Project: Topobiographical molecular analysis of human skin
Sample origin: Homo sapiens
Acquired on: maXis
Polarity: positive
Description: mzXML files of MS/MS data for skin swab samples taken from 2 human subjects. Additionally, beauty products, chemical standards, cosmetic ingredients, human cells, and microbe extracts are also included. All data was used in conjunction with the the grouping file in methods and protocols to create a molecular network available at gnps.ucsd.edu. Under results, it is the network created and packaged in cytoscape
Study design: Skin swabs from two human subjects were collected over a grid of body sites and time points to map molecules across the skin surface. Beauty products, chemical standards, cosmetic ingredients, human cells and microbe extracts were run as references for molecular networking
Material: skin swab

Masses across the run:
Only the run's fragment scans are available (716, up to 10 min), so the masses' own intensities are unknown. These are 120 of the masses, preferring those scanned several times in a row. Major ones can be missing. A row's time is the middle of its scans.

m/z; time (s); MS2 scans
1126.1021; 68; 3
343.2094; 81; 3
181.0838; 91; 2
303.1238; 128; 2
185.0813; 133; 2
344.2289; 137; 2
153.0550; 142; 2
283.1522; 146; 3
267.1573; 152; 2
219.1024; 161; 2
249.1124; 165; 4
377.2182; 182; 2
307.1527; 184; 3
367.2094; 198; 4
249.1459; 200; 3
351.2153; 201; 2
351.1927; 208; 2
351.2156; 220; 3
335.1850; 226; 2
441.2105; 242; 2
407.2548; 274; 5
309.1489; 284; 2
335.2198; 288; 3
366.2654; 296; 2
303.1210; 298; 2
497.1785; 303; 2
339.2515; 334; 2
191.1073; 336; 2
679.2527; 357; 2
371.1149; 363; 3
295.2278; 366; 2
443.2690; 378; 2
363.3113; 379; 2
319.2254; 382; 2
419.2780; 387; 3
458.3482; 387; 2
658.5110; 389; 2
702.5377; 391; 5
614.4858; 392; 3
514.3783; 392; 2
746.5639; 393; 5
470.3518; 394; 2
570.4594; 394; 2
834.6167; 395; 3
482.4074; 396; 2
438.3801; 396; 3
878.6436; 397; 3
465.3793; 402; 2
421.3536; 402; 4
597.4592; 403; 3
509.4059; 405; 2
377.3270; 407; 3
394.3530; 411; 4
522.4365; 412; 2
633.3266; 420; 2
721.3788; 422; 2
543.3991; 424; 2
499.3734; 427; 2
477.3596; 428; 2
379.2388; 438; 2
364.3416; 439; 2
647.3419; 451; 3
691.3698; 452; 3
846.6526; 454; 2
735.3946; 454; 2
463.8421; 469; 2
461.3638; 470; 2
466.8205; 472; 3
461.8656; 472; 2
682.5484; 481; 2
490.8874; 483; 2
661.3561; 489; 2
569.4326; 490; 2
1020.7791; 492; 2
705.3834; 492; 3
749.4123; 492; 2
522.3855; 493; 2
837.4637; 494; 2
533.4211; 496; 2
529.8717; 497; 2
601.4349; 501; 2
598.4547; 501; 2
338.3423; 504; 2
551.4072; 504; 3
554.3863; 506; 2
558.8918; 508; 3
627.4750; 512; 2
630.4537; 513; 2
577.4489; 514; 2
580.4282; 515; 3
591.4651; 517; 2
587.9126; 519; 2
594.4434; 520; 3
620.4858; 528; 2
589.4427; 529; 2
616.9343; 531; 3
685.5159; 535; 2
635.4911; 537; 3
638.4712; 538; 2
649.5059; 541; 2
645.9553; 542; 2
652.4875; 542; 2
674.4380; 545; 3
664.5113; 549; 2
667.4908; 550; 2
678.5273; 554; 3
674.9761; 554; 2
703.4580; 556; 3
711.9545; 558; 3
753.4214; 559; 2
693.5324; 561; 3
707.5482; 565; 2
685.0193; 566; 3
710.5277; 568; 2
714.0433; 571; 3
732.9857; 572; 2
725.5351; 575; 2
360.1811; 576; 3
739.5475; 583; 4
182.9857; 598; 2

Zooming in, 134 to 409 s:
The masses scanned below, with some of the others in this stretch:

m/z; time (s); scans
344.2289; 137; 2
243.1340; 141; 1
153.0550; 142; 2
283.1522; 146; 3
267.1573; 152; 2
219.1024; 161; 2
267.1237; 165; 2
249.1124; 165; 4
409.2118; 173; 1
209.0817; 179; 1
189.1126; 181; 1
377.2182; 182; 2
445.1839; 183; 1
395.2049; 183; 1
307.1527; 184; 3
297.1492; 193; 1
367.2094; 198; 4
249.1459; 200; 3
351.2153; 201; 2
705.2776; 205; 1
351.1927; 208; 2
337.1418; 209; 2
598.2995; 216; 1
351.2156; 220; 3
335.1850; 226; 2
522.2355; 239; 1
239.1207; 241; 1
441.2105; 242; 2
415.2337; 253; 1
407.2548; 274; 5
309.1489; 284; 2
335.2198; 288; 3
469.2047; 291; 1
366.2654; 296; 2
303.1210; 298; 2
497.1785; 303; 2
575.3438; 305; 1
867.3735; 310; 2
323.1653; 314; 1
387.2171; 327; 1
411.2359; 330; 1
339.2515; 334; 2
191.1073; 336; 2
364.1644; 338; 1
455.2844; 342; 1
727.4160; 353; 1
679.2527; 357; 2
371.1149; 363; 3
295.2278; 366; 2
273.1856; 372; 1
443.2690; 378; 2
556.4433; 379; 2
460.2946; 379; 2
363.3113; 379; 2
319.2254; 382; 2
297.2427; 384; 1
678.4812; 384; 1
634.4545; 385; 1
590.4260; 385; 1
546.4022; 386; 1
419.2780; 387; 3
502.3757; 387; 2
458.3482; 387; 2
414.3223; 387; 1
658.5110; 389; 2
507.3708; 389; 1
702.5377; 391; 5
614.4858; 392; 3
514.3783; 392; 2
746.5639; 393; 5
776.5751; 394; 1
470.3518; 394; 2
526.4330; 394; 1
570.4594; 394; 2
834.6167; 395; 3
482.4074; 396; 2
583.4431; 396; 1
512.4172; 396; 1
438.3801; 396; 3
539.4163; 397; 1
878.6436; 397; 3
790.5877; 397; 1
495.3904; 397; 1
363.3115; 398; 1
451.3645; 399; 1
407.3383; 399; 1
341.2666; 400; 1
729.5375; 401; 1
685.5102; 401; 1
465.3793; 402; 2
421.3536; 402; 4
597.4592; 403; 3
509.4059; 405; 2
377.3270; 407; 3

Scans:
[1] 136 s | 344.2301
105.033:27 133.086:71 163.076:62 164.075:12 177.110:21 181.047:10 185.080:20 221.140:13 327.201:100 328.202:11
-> Precursor loses NH3 to 327.201. Tentatively heptaethylene glycol, OCCOCCOCCOCCOCCOCCOCCO (C14H30O8, [M+NH4]+). This scan alone may not settle the call. Estimated probability 0.70.
Chance of each structure for C14H30O8 [M+NH4]+: heptaethylene glycol, OCCOCCOCCOCCOCCOCCOCCO: 0.70; none of these: 0.30

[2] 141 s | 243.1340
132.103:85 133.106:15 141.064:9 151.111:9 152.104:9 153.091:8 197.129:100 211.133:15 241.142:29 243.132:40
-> Precursor loses CH2O2 to 197.129. C11H19N2O4+; most likely C11H18N2O4 as [M+H]+. No structure assigned. Estimated probability 0.80.
Chance of each structure for C11H18N2O4 [M+H]+: Pyroglutamylleucine, CC(C)CC(NC(=O)C1CCC(=O)N1)C(=O)O: 0.37; PyroglutamylIsoleucine, CCC(C)C(NC(=O)C1CCC(=O)N1)C(=O)O: 0.16; 2-[(5-oxopyrrolidine-2-carbonyl)amino]hexanoic acid, CCCCC(NC(=O)C1CCC(=O)N1)C(=O)O: 0.04; none of these: 0.43

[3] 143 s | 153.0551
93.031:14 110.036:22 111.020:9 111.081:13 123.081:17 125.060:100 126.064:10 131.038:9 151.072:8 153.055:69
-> Precursor loses CO to 125.060. C8H9O3+; most likely C8H8O3 as [M+H]+. No structure assigned. Estimated probability 0.72.
Chance of each structure for C8H8O3 [M+H]+: 4-Methoxytoluchinon, COC1=CC=C(C)C(=O)C1=O: 0.05; 5,6-dimethylcyclohex-5-ene-1,2,4-trione, CC1=C(C)C(=O)C(=O)CC1=O: 0.05; 3-Methoxy-2,5-toluquinone, COC1=CC(=O)C=C(C)C1=O: 0.04; none of these: 0.86

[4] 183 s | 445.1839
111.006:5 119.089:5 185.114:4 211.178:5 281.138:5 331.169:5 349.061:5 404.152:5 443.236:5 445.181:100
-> Ion formula probably C22H30NaO8+. Another ion of the same compound would help confirm this.

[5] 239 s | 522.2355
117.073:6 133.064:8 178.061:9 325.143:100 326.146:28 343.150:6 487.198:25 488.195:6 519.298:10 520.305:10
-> Precursor loses H2O + NH3 to 487.198. Ion formula probably C26H36NO10+. Estimated probability 0.81.

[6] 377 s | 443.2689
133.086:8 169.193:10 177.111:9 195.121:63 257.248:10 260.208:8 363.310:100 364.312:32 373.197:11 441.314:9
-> Precursor loses SO3 to 363.310. C20H43O8S+; most likely C20H42O8S as [M+H]+. No structure assigned. This scan alone may not settle the call. Estimated probability 0.73.
Chance of each structure for C20H42O8S [M+H]+: CCCCCCCCCCCCOCCOCCOCCOCCOS(=O)(=O)O: 0.41; none of these: 0.59

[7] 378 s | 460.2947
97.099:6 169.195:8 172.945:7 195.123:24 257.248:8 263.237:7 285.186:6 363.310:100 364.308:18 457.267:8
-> Appears at about the same time as scan 6, and together they fit one molecule, C20H42O8S, as [M+H]+ there and [M+NH4]+ here. [M+NH4]+ of C20H42O8S; a weak lead is CCCCCCCCCCCCOCCOCCOCCOCCOS(=O)(=O)O or something close to it. Estimated probability 0.57. Class: Organic sulfuric acids and derivatives. This scan alone may not settle the call.

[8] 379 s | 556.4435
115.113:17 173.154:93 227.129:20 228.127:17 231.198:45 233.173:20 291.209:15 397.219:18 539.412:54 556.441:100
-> Precursor loses NH3 to 539.412. Ion formula probably C28H62NO9+. This scan alone may not settle the call. Estimated probability 0.69.

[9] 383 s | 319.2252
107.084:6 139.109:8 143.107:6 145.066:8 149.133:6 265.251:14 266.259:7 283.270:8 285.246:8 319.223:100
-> The ion is C18H32NaO3+. Another ion of the same compound would help confirm this.

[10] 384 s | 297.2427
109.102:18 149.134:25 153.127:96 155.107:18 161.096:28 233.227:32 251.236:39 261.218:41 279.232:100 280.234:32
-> Precursor loses H2O to 279.232, 2 H2O to 261.218, CH2O2 to 251.236, CH2O2 + H2O to 233.227. C18H33O3+; most likely C18H32O3 as [M+H]+. No structure assigned. Estimated probability 0.74.

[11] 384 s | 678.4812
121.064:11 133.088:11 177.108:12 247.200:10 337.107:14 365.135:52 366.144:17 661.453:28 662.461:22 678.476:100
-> Precursor loses NH3 to 661.453. Ion formula probably C35H68NO11+.

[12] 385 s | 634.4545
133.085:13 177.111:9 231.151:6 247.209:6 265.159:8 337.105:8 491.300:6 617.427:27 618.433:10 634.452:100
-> Precursor loses NH3 to 617.427. Ion formula probably C33H64NO10+. Estimated probability 0.90.

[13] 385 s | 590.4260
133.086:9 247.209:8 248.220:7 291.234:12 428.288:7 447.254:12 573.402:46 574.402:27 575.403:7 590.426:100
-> C31H60NO9+; most likely C31H56O9 as [M+NH4]+. No structure assigned. This scan alone may not settle the call. Estimated probability 0.91.
Chance of each structure for C31H56O9 [M+NH4]+: CCCCCCCCCc1ccc(OCCOCCOCCOCCOCCOCCOCCOCCO)cc1: 0.47; CCCCCCC(C)(C)c1ccc(OCCOCCOCCOCCOCCOCCOCCOCCO)cc1: 0.03; none of these: 0.50

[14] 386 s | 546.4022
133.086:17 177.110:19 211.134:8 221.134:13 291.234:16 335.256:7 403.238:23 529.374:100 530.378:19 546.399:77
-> Precursor loses NH3 to 529.374. C29H56NO8+; most likely C29H52O8 as [M+NH4]+. No structure assigned. This scan alone may not settle the call. Estimated probability 0.80.
Chance of each structure for C29H52O8 [M+NH4]+: CCCCCCC(C)(C)c1ccc(OCCOCCOCCOCCOCCOCCOCCO)cc1: 0.06; CCCCCCCCCc1ccc(OCCOCCOCCOCCOCCOCCOCCO)cc1: 0.04; none of these: 0.90

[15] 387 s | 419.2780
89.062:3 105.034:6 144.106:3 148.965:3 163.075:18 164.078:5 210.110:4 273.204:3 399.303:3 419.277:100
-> The ion is C23H40NaO5+. Another ion of the same compound would help confirm this.

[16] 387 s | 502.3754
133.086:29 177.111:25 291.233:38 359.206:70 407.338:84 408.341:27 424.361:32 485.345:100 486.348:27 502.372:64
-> Precursor loses NH3 to 485.345. Ion formula probably C27H52NO7+. This scan alone may not settle the call. Estimated probability 0.89.

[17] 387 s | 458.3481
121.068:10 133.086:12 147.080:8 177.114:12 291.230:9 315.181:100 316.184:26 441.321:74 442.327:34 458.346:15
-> Precursor loses NH3 to 441.321. [M+NH4]+ of C25H44O6; a weak lead is CCCCCCC(C)(C)c1ccc(OCCOCCOCCOCCOCCO)cc1 or something close to it. Estimated probability 0.51.
Chance of each structure for C25H44O6 [M+NH4]+: CCCCCCC(C)(C)c1ccc(OCCOCCOCCOCCOCCO)cc1: 0.42; CCCCCCCCCc1ccc(OCCOCCOCCOCCOCCO)cc1: 0.06; CCCCCC(C)(CC)c1ccc(OCCOCCOCCOCCOCCO)cc1: 0.04; none of these: 0.48

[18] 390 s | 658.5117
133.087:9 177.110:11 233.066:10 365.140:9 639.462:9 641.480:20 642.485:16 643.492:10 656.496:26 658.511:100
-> Precursor loses NH3 to 641.480. The ion is C33H72NO11+. This scan alone may not settle the call.

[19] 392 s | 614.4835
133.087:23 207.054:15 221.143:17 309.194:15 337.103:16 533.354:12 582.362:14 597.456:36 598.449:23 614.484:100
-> Precursor loses NH3 to 597.456. The ion is C31H68NO10+. This scan alone may not settle the call.

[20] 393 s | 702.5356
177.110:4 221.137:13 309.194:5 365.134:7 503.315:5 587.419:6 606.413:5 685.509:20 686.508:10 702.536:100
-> Precursor loses NH3 to 685.509. Ion formula probably C35H76NO12+. This scan alone may not settle the call.

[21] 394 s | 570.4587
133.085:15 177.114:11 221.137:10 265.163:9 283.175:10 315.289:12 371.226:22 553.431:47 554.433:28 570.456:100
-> Precursor loses NH3 to 553.431. Ion formula probably C29H64NO9+. This scan alone may not settle the call. Estimated probability 0.86.

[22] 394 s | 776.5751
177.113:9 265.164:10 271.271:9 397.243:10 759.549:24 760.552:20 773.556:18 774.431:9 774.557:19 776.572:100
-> Precursor loses NH3 to 759.549. Ion formula probably C38H82NO14+. Another ion of the same compound would help confirm this.

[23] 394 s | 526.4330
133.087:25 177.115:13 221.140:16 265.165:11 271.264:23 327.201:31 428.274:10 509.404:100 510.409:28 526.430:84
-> Precursor loses NH3 to 509.404. Ion formula probably C27H60NO8+. This scan alone may not settle the call. Estimated probability 0.67.
Chance of each structure for C27H56O8 [M+NH4]+: CCCCCCCCCCCCCOCCOCCOCCOCCOCCOCCOCCO: 0.14; CC(C)CCCCCCCCCCOCCOCCOCCOCCOCCOCCOCCO: 0.10; none of these: 0.76

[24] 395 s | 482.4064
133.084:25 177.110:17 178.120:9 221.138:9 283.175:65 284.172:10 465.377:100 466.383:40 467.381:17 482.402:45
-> Precursor loses NH3 to 465.377. C25H56NO7+; most likely C25H52O7 as [M+NH4]+. No structure assigned. This scan alone may not settle the call. Estimated probability 0.75.
Chance of each structure for C25H52O7 [M+NH4]+: CCCCCCCCCCCCCOCCOCCOCCOCCOCCOCCO: 0.24; CC(C)CCCCCCCCCCOCCOCCOCCOCCOCCOCCO: 0.11; none of these: 0.65

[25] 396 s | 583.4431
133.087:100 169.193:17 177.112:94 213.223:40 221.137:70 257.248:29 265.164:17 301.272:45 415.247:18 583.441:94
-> [M+H]+ of C30H62O10; a weak lead is Polidocanol, CCCCCCCCCCCCOCCOCCOCCOCCOCCOCCOCCOCCOCCO or something close to it. This scan alone may not settle the call. Estimated probability 0.51.

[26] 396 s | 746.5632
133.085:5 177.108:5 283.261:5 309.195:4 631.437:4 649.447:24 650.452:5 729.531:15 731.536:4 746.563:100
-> Precursor loses NH3 to 729.531. Ion formula probably C37H80NO13+. This scan alone may not settle the call.

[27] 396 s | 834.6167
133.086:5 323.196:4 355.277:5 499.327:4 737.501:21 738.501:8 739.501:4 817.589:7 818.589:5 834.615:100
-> Precursor loses NH3 to 817.589. Ion formula probably C41H88NO15+. This scan alone may not settle the call.

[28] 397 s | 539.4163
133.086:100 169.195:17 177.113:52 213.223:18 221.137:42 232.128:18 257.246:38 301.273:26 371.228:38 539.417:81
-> C28H59O9+; most likely C28H58O9 as [M+H]+. No structure assigned. Estimated probability 0.90.
Chance of each structure for C28H58O9 [M+H]+: Octaethylene glycol monododecyl ether, CCCCCCCCCCCCOCCOCCOCCOCCOCCOCCOCCOCCO: 0.49; CCCCCCCCCCCCC(O)COCCOCCOCCOCCOCCOCCOCCO: 0.06; none of these: 0.45

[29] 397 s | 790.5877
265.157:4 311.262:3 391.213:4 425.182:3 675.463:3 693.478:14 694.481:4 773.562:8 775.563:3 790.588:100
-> Precursor loses NH3 to 773.562. Ion formula probably C39H84NO14+. This scan alone may not settle the call.

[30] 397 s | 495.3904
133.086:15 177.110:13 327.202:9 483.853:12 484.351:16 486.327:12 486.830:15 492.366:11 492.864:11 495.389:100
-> Ion formula probably C26H55O8+.

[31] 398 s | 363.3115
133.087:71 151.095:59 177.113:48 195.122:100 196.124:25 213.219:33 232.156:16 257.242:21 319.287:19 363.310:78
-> [M+H]+ of C20H42O5; a weak lead is 3,6,9,12-Tetraoxatetracosan-1-ol, CCCCCCCCCCCCOCCOCCOCCOCCO or something close to it. Estimated probability 0.56.

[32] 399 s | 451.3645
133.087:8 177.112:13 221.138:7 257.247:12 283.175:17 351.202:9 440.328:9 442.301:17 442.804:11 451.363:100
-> The ion is C24H51O7+. This scan alone may not settle the call.

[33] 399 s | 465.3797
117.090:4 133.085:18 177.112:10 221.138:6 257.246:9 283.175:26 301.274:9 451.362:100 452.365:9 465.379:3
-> Ion formula probably C25H53O7+. This scan alone may not settle the call. Estimated probability 0.73.
Chance of each structure for C25H52O7 [M+H]+: CCCCCCCCCCCCCOCCOCCOCCOCCOCCOCCO: 0.22; CCCCCCCCC(CCCC)OCCOCCOCCOCCOCCOCCO: 0.06; CCCCCCCC(CCCCC)OCCOCCOCCOCCOCCOCCO: 0.05; CCCCCCC(CCCCC)COCCOCCOCCOCCOCCOCCO: 0.03; CC(C)CCCCCCCCCCOCCOCCOCCOCCOCCOCCO: 0.03; none of these: 0.61

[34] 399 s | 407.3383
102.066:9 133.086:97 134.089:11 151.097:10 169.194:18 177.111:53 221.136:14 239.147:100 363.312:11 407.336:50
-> [M+H]+ of C22H46O6; a weak lead is Laureth-5, CCCCCCCCCCCCOCCOCCOCCOCCOCCO or something close to it. Estimated probability 0.52.

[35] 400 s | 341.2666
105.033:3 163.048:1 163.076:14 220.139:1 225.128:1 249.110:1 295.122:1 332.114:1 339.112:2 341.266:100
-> Ion formula probably C20H37O4+. Another ion of the same compound would help confirm this. Estimated probability 0.53.

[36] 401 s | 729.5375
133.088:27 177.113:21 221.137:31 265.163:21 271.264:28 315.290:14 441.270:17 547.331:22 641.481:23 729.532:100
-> Ion formula probably C37H77O13+. Estimated probability 0.58.

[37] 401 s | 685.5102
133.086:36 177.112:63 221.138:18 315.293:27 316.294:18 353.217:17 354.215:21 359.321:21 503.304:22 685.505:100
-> Ion formula probably C35H73O12+. Estimated probability 0.58.
Chance of each structure for C35H72O12 [M+H]+: CCCCCCCCCCCCCOCCOCCOCCOCCOCCOCCOCCOCCOCCOCCOCCO: 0.12; CC(C)CCCCCCCCCCOCCOCCOCCOCCOCCOCCOCCOCCOCCOCCOCCO: 0.04; none of these: 0.84

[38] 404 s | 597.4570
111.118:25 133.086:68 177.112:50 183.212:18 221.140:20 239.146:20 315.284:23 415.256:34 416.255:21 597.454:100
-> Ion formula probably C31H65O10+. Estimated probability 0.60. Class: Organooxygen compounds.
Chance of each structure for C31H64O10 [M+H]+: CCCCCCCCCCCCCOCCOCCOCCOCCOCCOCCOCCOCCOCCO: 0.08; COCCCCCCC(OC)C(CCCCCCCCOCCOCCOCCOCCOCCOCCO)OC: 0.04; CCCCCCCC(CCCCC)OCCOCCOCCOCCOCCOCCOCCOCCOCCO: 0.04; none of these: 0.84

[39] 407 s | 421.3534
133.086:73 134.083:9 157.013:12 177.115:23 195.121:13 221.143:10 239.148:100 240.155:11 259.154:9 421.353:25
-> Ion formula probably C23H49O6+. Estimated probability 0.58.

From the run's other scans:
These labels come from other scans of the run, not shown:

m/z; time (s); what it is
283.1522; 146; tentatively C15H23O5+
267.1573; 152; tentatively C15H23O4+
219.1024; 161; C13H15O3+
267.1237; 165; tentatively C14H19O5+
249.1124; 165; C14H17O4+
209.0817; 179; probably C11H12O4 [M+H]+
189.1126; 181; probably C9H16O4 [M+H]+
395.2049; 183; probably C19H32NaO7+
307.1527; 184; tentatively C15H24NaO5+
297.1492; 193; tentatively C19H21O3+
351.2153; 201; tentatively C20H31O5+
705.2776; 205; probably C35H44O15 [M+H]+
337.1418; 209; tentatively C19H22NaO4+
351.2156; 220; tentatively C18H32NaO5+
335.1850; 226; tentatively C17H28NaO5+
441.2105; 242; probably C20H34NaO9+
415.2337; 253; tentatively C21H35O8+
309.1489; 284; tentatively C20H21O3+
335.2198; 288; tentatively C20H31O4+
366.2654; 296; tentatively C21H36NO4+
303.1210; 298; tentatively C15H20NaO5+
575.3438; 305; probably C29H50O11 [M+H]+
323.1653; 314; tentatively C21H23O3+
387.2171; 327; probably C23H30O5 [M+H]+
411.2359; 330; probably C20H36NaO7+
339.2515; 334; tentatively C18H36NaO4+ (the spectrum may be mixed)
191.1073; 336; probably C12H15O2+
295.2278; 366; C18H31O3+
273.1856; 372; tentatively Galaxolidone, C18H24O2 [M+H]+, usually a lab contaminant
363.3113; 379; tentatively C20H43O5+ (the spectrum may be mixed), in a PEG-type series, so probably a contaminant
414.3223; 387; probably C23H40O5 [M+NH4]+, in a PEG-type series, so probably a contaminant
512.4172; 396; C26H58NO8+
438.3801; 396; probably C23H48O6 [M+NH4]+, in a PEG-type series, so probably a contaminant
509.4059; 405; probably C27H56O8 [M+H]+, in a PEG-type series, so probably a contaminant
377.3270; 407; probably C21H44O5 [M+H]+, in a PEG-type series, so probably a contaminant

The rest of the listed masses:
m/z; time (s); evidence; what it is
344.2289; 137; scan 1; tentatively heptaethylene glycol, C14H30O8 [M+NH4]+, usually a lab contaminant
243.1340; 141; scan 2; probably C11H18N2O4 [M+H]+
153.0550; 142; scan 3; probably C8H8O3 [M+H]+
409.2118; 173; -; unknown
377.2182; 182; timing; probably [2M+H]+ of the molecule that gives 189.1126 (C9H16O4)
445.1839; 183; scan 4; tentatively C22H30NaO8+
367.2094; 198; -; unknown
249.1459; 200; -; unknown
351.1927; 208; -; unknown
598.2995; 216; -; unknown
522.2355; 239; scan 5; tentatively C26H36NO10+
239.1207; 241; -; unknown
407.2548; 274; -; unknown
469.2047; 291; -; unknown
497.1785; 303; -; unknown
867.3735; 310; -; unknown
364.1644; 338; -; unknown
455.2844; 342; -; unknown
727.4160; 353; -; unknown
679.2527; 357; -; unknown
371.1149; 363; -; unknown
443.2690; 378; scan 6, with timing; probably [M+H]+ of the molecule that gives 460.2946 (tentatively CCCCCCCCCCCCOCCOCCOCCOCCOS(=O)(=O)O or an isomer), usually a lab contaminant
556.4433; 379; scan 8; tentatively C28H62NO9+
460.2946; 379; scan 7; tentatively CCCCCCCCCCCCOCCOCCOCCOCCOS(=O)(=O)O or an isomer, C20H42O8S [M+NH4]+, usually a lab contaminant
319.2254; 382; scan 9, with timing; probably [M+Na]+ of the molecule that gives 297.2427 (C18H32O3)
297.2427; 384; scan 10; probably C18H32O3 [M+H]+
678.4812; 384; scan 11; tentatively C35H68NO11+, in a PEG-type series, so probably a contaminant
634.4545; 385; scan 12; tentatively C33H64NO10+, in a PEG-type series, so probably a contaminant
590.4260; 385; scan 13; probably C31H56O9 [M+NH4]+, in a PEG-type series, so probably a contaminant
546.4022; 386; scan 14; probably C29H52O8 [M+NH4]+, in a PEG-type series, so probably a contaminant
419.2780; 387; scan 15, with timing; probably [M+Na]+ of the molecule that gives 414.3223 (C23H40O5), in a PEG-type series, so probably a contaminant
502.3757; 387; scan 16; tentatively C27H52NO7+, in a PEG-type series, so probably a contaminant
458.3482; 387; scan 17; tentatively CCCCCCC(C)(C)c1ccc(OCCOCCOCCOCCOCCO)cc1 or an isomer, C25H44O6 [M+NH4]+, usually a lab contaminant
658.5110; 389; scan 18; probably C33H72NO11+, in a PEG-type series, so probably a contaminant
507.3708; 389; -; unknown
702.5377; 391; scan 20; tentatively C35H76NO12+, in a PEG-type series, so probably a contaminant
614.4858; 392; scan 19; probably C31H68NO10+, in a PEG-type series, so probably a contaminant
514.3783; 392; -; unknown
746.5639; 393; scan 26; tentatively C37H80NO13+, in a PEG-type series, so probably a contaminant
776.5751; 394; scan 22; tentatively C38H82NO14+
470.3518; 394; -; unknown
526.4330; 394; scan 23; tentatively C27H60NO8+, in a PEG-type series, so probably a contaminant
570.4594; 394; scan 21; tentatively C29H64NO9+, in a PEG-type series, so probably a contaminant
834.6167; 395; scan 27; tentatively C41H88NO15+, in a PEG-type series, so probably a contaminant
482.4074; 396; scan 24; probably C25H52O7 [M+NH4]+, in a PEG-type series, so probably a contaminant
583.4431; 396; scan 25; tentatively Polidocanol or an isomer, C30H62O10 [M+H]+, usually a lab contaminant
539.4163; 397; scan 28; probably C28H58O9 [M+H]+, in a PEG-type series, so probably a contaminant
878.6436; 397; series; likely a PEG-type polymer or detergent, in a series 44.026 Da apart in neutral mass
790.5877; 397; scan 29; tentatively C39H84NO14+, in a PEG-type series, so probably a contaminant
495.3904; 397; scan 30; tentatively C26H55O8+, in a PEG-type series, so probably a contaminant
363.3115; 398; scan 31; tentatively 3,6,9,12-Tetraoxatetracosan-1-ol or an isomer, C20H42O5 [M+H]+, usually a lab contaminant
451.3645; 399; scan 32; probably C24H51O7+, in a PEG-type series, so probably a contaminant
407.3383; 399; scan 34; tentatively Laureth-5 or an isomer, C22H46O6 [M+H]+, usually a lab contaminant
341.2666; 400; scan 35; tentatively C20H37O4+
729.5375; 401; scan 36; tentatively C37H77O13+, in a PEG-type series, so probably a contaminant
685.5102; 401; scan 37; tentatively C35H73O12+, in a PEG-type series, so probably a contaminant
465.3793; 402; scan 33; tentatively C25H53O7+, in a PEG-type series, so probably a contaminant
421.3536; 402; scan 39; tentatively C23H49O6+, in a PEG-type series, so probably a contaminant
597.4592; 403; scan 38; tentatively C31H65O10+, in a PEG-type series, so probably a contaminant

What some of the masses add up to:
- At 181 s, 2 masses probably come from one molecule, C9H16O4: 189.1126 [M+H]+ and 377.2182 [2M+H]+.
- At 379 s, 2 masses probably come from one molecule, tentatively CCCCCCCCCCCCOCCOCCOCCOCCOS(=O)(=O)O or an isomer (C20H42O8S), usually a lab contaminant: 460.2946 [M+NH4]+ and 443.2690 [M+H]+.
- At 384 s, 2 masses probably come from one molecule, C18H32O3: 297.2427 [M+H]+ and 319.2254 [M+Na]+.
- At 387 s, 2 masses probably come from one molecule, C23H40O5, in a PEG-type series, so probably a contaminant: 414.3223 [M+NH4]+ and 419.2780 [M+Na]+.